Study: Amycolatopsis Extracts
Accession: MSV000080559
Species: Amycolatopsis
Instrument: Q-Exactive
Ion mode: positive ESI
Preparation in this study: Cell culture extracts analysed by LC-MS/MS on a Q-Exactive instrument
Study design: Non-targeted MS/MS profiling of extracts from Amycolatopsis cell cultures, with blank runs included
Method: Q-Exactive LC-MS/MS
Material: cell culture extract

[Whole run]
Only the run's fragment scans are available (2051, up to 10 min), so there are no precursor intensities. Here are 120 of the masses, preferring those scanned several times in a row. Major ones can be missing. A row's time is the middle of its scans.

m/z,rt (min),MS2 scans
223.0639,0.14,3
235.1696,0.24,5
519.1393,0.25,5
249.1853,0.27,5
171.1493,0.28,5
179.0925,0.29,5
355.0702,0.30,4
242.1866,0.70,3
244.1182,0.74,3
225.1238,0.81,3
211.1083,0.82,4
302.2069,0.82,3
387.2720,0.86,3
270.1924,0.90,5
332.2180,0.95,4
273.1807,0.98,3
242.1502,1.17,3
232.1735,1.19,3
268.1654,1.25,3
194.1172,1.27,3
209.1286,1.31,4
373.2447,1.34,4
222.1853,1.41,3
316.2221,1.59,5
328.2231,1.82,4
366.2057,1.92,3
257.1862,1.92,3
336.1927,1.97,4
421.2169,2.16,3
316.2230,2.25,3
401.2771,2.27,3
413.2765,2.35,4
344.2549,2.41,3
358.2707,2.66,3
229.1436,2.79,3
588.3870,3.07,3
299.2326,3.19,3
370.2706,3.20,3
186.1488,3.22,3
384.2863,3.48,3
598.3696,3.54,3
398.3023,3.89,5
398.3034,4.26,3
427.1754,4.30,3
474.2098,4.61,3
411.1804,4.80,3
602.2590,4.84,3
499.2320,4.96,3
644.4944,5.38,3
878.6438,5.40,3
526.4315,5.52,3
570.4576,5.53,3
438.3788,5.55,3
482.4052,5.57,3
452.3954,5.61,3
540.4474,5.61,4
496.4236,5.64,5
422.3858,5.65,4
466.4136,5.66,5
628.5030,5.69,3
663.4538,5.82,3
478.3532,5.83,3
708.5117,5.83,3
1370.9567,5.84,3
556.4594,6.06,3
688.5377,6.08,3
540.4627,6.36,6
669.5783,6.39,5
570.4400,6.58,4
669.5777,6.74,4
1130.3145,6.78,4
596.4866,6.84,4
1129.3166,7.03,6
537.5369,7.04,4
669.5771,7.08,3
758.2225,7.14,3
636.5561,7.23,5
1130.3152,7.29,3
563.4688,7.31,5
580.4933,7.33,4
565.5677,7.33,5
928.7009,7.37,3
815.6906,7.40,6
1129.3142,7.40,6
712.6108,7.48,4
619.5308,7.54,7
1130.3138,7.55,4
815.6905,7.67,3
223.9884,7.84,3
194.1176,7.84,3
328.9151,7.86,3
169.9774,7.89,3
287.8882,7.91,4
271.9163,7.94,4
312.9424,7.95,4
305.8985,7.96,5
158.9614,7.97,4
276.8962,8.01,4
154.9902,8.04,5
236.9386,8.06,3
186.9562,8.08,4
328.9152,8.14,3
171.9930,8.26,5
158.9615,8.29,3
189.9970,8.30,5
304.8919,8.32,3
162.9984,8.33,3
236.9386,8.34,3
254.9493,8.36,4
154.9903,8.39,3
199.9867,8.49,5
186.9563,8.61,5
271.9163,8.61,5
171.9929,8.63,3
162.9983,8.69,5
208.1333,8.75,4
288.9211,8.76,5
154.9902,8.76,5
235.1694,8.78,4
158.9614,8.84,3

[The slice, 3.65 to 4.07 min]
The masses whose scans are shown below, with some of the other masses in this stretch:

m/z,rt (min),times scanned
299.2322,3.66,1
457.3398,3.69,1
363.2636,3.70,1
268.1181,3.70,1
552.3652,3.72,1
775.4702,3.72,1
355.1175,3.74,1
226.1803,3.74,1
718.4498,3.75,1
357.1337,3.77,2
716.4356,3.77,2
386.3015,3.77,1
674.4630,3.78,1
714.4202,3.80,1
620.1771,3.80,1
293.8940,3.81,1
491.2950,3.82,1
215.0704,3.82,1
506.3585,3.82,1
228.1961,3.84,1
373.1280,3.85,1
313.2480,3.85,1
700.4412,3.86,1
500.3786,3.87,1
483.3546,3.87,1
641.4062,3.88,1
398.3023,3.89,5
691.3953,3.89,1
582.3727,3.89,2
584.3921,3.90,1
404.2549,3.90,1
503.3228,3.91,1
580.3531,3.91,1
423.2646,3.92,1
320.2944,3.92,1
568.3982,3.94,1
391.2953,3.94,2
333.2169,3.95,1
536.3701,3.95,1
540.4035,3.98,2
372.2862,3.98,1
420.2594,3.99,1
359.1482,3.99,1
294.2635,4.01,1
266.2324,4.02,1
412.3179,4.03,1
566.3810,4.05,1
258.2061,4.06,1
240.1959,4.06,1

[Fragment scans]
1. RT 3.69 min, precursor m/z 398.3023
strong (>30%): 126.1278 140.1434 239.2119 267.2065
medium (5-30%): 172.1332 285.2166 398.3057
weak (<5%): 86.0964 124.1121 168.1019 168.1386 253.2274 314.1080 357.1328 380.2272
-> Ion formula probably C21H40N3O4+.
Assigned peaks:
398.3057 = precursor
285.2166 = C15H29N2O3+
267.2065 = C15H27N2O2+
253.2274 = C15H29N2O+
239.2119 = C14H27N2O+
172.1332 = C9H18NO2+
140.1434 = C9H18N+
126.1278 = C8H16N+
86.0964 = C5H12N+

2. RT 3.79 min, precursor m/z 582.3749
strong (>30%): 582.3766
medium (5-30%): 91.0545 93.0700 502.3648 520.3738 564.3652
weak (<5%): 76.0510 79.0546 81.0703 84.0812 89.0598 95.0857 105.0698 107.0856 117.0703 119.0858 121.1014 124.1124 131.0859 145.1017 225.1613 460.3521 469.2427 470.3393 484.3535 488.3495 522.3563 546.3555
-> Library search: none. Formula candidates: C30H52N3O8+ 0.82. Top candidate: [M+H]+ of C30H51N3O8. If C30H52N3O8+: peaks explained: 564.3652 C30H50N3O7+, 546.3555 C30H48N3O6+, 522.3563 C28H48N3O6+, 520.3738 C29H50N3O5+, 502.3648 C29H48N3O4+, 488.3495 C28H46N3O4+, 484.3535 C29H46N3O3+, 470.3393 C28H44N3O3+, 460.3521 C27H46N3O3+, 145.1017 C11H13+, 131.0859 C10H11+, 124.1124 C8H14N+, 121.1014 C9H13+, 119.0858 C9H11+, 117.0703 C9H9+, 107.0856 C8H11+, 105.0698 C8H9+, 95.0857 C7H11+, 93.0700 C7H9+, 91.0545 C7H7+, 84.0812 C5H10N+, 81.0703 C6H9+, 79.0546 C6H7+. Precursor loses H2O to 564.3652, 2 H2O to 546.3555, C2H4O2 to 522.3563.

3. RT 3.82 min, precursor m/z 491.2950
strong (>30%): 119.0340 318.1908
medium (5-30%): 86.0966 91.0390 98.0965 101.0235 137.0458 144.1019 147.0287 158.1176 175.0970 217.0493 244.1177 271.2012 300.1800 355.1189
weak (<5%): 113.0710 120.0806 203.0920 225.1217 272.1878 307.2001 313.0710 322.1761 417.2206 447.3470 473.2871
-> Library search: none. Formula candidates: C23H43N2O9+ 0.38. By mass alone: 101.0235 C4H5O3+, 98.0965 C6H12N+, 91.0390 C3H7O3+, 86.0966 C5H12N+.

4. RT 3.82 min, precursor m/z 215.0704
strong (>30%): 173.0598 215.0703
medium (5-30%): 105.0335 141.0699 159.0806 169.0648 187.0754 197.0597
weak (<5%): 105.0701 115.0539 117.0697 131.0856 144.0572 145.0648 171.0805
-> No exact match. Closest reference: 8-hydroxy-3-(4-oxopentyl)-3,4-dihydroisochromen-1-one, CC(=O)CCCC1Cc2cccc(O)c2C(=O)O1 ([M+H-2H2O]+ 213.0910), shifted by +1.9793 (+O -CH2). (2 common, 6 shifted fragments) That gives C13H11O3+. The formula is firmer than the structure.
Assigned peaks:
215.0703 = precursor
197.0597 = C13H9O2+ (loss of H2O)
187.0754 = C12H11O2+ (loss of CO)
173.0598 = C11H9O2+ (loss of C2H2O)
171.0805 = C12H11O+ (loss of CO2)
169.0648 = C12H9O+ (loss of CH2O2)
159.0806 = C11H11O+ (loss of C2O2)
145.0648 = C10H9O+ (loss of C3H2O2)
141.0699 = C11H9+ (loss of C2H2O3)

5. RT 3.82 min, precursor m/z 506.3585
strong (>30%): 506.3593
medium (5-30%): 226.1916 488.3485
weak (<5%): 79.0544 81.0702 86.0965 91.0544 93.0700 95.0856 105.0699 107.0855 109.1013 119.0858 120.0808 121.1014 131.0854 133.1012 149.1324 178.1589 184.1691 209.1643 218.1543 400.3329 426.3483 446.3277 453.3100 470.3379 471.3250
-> Ion formula probably C28H48N3O5+.
Assigned peaks:
506.3593 = precursor
488.3485 = C28H46N3O4+ (loss of H2O)
470.3379 = C28H44N3O3+ (loss of 2 H2O)
453.3100 = C28H41N2O3+ (loss of 2 H2O + NH3)
446.3277 = C27H44NO4+ (loss of CH4N2O)
426.3483 = C27H44N3O+ (loss of CH4O4)
226.1916 = C12H24N3O+
218.1543 = C14H20NO+
209.1643 = C12H21N2O+
184.1691 = C11H22NO+
149.1324 = C11H17+
133.1012 = C10H13+
119.0858 = C9H11+
109.1013 = C8H13+
107.0855 = C8H11+
105.0699 = C8H9+
95.0856 = C7H11+
93.0700 = C7H9+
91.0544 = C7H7+
81.0702 = C6H9+
79.0544 = C6H7+

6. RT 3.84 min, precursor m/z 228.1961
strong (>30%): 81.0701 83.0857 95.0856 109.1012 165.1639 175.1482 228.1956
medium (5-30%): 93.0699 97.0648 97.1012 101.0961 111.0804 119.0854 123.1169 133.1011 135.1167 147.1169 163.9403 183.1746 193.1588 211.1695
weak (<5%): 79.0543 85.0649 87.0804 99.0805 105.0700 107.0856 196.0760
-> Ion formula C13H26NO2+; adduct and structure open.
Assigned peaks:
228.1956 = precursor
211.1695 = C13H23O2+ (loss of NH3)
193.1588 = C13H21O+ (loss of H2O + NH3)
183.1746 = C12H23O+ (loss of CH3NO)
175.1482 = C13H19+ (loss of 2 H2O + NH3)
165.1639 = C12H21+ (loss of CH5NO2)
147.1169 = C11H15+
135.1167 = C10H15+
133.1011 = C10H13+
123.1169 = C9H15+
119.0854 = C9H11+
111.0804 = C7H11O+
109.1012 = C8H13+
107.0856 = C8H11+
101.0961 = C6H13O+
97.1012 = C7H13+
97.0648 = C6H9O+
95.0856 = C7H11+
93.0699 = C7H9+
87.0804 = C5H11O+
83.0857 = C6H11+
81.0701 = C6H9+

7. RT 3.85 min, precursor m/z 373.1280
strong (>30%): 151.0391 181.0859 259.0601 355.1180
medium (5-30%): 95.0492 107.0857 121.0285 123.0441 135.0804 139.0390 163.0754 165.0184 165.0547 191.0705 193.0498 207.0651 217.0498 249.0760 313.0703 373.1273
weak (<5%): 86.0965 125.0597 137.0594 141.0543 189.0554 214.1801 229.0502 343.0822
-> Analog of Octoketide 4b (Cc1cc(O)cc2c1C(=O)CC(O)(Cc1cc(=O)cc(O)o1)O2); mass difference +54.0470, +C4H6. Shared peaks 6, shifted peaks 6. Likely C20H20O7, observed as [M+H]+. Treat the relationship as a lead only.
Assigned peaks:
373.1273 = precursor
355.1180 = C20H19O6+ (loss of H2O)
259.0601 = C14H11O5+
249.0760 = C13H13O5+
217.0498 = C12H9O4+
207.0651 = C11H11O4+
193.0498 = C10H9O4+
191.0705 = C11H11O3+
181.0859 = C10H13O3+
165.0547 = C9H9O3+
151.0391 = C8H7O3+
125.0597 = C7H9O2+
123.0441 = C7H7O2+

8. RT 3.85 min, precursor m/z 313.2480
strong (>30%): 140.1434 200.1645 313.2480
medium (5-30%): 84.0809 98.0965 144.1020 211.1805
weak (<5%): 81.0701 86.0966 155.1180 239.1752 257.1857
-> Ion formula C17H33N2O3+; adduct and structure open.
Assigned peaks:
313.2480 = precursor
211.1805 = C12H23N2O+
200.1645 = C11H22NO2+
144.1020 = C7H14NO2+
140.1434 = C9H18N+
98.0965 = C6H12N+
84.0809 = C5H10N+

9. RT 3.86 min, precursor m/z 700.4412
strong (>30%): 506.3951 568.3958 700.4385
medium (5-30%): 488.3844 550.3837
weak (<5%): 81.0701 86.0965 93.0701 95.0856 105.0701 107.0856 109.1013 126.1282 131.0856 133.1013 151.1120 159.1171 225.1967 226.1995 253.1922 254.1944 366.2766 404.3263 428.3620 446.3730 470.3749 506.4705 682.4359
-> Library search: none. Formula: undetermined. By mass alone: 93.0701 C7H9+, 86.0965 C5H12N+.

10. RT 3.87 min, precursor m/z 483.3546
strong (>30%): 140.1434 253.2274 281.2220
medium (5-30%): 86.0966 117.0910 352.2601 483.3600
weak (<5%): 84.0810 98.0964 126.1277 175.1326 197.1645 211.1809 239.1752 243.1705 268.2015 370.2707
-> Ion formula probably C24H51O9+. A better scan would help confirm this. Some main peaks are unassigned, so the spectrum may be mixed.

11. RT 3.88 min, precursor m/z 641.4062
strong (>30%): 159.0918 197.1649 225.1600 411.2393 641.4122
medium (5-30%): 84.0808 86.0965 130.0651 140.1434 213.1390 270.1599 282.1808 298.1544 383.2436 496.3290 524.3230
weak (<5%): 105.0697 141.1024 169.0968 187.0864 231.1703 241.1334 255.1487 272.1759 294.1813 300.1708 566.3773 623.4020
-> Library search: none. Formula: undetermined. By mass alone: 159.0918 C10H11N2+, 140.1434 C9H18N+, 130.0651 C9H8N+, 86.0965 C5H12N+, 84.0808 C5H10N+. Commonly read as 159.0918 (tryptophan immonium), though other structures fit.

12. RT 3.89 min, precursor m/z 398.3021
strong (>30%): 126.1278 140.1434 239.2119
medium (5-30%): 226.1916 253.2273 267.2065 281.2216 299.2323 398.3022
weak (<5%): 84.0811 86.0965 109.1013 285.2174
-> Ion formula probably C21H40N3O4+.
Assigned peaks:
398.3022 = precursor
299.2323 = C16H31N2O3+ (loss of C5H9NO)
285.2174 = C15H29N2O3+
281.2216 = C16H29N2O2+
267.2065 = C15H27N2O2+
253.2273 = C15H29N2O+
239.2119 = C14H27N2O+
226.1916 = C12H24N3O+
140.1434 = C9H18N+
126.1278 = C8H16N+

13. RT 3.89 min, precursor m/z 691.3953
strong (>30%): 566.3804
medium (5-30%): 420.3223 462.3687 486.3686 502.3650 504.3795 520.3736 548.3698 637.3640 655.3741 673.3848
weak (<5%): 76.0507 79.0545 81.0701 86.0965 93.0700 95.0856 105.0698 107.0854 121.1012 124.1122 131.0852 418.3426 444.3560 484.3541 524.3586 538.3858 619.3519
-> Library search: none. Formula: undetermined. Precursor loses H2O to 673.3848, 2 H2O to 655.3741.

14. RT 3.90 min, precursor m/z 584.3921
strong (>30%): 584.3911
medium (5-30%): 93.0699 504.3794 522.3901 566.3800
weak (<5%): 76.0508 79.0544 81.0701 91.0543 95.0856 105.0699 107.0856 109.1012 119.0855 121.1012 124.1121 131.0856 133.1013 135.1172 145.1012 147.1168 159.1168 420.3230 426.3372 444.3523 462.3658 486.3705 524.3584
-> Ion formula probably C33H55NNaO6+.
Assigned peaks:
584.3911 = precursor
566.3800 = C33H53NNaO5+ (loss of H2O)
426.3372 = C28H44NO2+
420.3230 = C27H43NNaO+
159.1168 = C12H15+
147.1168 = C11H15+
145.1012 = C11H13+
135.1172 = C10H15+
133.1013 = C10H13+
131.0856 = C10H11+
124.1121 = C8H14N+
121.1012 = C9H13+
119.0855 = C9H11+
109.1012 = C8H13+
107.0856 = C8H11+
105.0699 = C8H9+
95.0856 = C7H11+
93.0699 = C7H9+
91.0543 = C7H7+
81.0701 = C6H9+
79.0544 = C6H7+

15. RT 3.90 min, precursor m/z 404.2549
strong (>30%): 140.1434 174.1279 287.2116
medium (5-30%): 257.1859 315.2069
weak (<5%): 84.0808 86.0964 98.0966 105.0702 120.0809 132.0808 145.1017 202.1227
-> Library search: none. Formula candidates: C22H34N3O4+ 0.66. Top candidate: [M+H]+ of C22H33N3O4. If C22H34N3O4+: fragments: 315.2069 C19H27N2O2+, 287.2116 C18H27N2O+, 257.1859 C13H25N2O3+, 174.1279 C12H16N+, 140.1434 C9H18N+.

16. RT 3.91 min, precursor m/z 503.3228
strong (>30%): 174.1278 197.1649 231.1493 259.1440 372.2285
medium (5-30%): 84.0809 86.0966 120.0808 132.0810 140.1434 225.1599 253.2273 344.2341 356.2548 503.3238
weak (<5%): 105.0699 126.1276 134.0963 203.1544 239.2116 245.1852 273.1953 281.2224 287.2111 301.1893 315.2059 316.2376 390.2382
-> C27H43N4O5+; most likely C27H42N4O5 as [M+H]+. No structure assigned. Likely class: Carboxylic acids and derivatives.
Assigned peaks:
503.3238 = precursor
372.2285 = C21H30N3O3+
356.2548 = C18H34N3O4+
344.2341 = C20H30N3O2+
259.1440 = C15H19N2O2+
253.2273 = C15H29N2O+
231.1493 = C14H19N2O+
225.1599 = C12H21N2O2+
197.1649 = C11H21N2O+
174.1278 = C12H16N+
140.1434 = C9H18N+
134.0963 = C9H12N+
132.0810 = C9H10N+
120.0808 = C8H10N+
86.0966 = C5H12N+
84.0809 = C5H10N+

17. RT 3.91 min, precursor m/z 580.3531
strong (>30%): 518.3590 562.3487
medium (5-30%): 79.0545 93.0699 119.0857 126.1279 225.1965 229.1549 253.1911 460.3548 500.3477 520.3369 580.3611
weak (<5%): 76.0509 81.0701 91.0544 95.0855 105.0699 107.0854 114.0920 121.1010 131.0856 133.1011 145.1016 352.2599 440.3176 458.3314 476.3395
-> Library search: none. Formula: undetermined. By mass alone: 126.1279 C8H16N+, 119.0857 C9H11+, 93.0699 C7H9+, 79.0545 C6H7+.

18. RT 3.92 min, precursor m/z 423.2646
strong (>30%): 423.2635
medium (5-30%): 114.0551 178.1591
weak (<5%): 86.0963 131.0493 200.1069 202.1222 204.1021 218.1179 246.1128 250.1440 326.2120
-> Ion formula C26H35N2O3+; adduct and structure open.
Assigned peaks:
423.2635 = precursor
326.2120 = C21H28NO2+ (loss of C5H7NO)
250.1440 = C14H20NO3+
246.1128 = C14H16NO3+
218.1179 = C13H16NO2+
204.1021 = C12H14NO2+
202.1222 = C13H16NO+
200.1069 = C13H14NO+
178.1591 = C12H20N+
131.0493 = C9H7O+
114.0551 = C5H8NO2+

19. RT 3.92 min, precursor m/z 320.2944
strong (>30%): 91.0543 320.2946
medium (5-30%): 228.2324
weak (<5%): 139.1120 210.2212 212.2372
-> Ion formula C21H38NO+; adduct and structure open. Likely class: Benzene and substituted derivatives.
Candidates for C21H38NO [M]+, with the chance of each:
benzyl-(2-hydroxydodecyl)-dimethylazanium, CCCCCCCCCCC(O)C[N+](C)(C)Cc1ccccc1 18%
benzyl-(12-hydroxydodecyl)-dimethylazanium, C[N+](C)(CCCCCCCCCCCCO)Cc1ccccc1 12%
benzyl-(11-hydroxydodecyl)-dimethylazanium, CC(O)CCCCCCCCCC[N+](C)(C)Cc1ccccc1 5%
something else 65%
Assigned peaks:
320.2946 = precursor
228.2324 = C14H30NO+ (loss of C7H8)
212.2372 = C14H30N+
91.0543 = C7H7+

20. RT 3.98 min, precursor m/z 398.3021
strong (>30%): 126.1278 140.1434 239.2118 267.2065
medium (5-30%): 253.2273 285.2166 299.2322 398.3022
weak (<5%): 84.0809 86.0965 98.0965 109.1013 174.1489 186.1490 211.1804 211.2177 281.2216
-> Ion formula probably C21H40N3O4+.
Assigned peaks:
398.3022 = precursor
299.2322 = C16H31N2O3+ (loss of C5H9NO)
285.2166 = C15H29N2O3+
267.2065 = C15H27N2O2+
253.2273 = C15H29N2O+
239.2118 = C14H27N2O+
140.1434 = C9H18N+
126.1278 = C8H16N+

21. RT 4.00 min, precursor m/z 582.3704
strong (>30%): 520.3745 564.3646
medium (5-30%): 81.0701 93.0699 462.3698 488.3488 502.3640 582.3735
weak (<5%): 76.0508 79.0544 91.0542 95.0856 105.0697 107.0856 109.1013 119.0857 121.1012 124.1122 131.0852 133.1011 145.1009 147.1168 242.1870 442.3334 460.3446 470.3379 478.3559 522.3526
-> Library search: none. Formula: undetermined. By mass alone: 93.0699 C7H9+, 81.0701 C6H9+.

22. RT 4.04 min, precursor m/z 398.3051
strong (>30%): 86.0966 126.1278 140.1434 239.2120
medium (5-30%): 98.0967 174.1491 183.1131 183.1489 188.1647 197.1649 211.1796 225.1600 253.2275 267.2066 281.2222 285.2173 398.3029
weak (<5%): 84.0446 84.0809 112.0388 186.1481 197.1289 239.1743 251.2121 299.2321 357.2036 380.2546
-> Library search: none. Formula: undetermined. By mass alone: 140.1434 C9H18N+, 126.1278 C8H16N+, 98.0967 C6H12N+, 86.0966 C5H12N+. Commonly read as 86.0966 (leucine or isoleucine immonium), though other structures fit.

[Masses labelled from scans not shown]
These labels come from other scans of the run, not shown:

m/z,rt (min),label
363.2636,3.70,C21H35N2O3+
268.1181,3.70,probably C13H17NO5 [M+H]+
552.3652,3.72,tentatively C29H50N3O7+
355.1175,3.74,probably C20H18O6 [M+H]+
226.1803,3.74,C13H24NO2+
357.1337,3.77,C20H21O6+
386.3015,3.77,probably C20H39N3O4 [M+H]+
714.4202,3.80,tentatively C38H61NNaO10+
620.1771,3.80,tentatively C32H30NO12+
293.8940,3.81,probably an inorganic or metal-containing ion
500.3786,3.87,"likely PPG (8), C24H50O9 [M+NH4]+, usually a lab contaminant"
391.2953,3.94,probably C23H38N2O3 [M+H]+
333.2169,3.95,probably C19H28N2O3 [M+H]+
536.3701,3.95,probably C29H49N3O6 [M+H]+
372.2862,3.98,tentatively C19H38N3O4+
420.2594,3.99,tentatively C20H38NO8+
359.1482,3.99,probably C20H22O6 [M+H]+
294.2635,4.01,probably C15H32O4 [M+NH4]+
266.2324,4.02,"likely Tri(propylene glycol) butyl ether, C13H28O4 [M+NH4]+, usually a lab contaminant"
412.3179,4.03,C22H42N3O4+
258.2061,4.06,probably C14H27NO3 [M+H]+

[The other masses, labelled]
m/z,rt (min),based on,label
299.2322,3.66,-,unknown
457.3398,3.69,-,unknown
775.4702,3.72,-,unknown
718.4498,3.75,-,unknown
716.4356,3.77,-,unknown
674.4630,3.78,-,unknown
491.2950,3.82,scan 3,unknown
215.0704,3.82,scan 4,C13H11O3+
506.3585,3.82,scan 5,tentatively C28H48N3O5+
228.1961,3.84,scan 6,C13H26NO2+
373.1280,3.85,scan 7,probably C20H20O7 [M+H]+
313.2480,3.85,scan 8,C17H33N2O3+
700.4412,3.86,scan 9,unknown
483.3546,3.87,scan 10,tentatively C24H51O9+ (the spectrum may be mixed)
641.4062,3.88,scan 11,unknown
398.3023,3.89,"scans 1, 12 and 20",tentatively C21H40N3O4+
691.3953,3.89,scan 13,unknown
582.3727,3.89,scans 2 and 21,unknown
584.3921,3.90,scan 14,tentatively C33H55NNaO6+
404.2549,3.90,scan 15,unknown
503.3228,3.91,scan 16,probably C27H42N4O5 [M+H]+
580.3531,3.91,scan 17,unknown
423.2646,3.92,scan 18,C26H35N2O3+
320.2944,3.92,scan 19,C21H38NO+
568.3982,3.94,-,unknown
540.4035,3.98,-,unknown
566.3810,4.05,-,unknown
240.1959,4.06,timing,probably [M+H-H2O]+ of the molecule that gives 258.2061 (C14H27NO3)

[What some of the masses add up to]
- At 4.06 min, 2 masses probably come from one molecule, C14H27NO3: 258.2061 [M+H]+ and 240.1959 [M+H-H2O]+.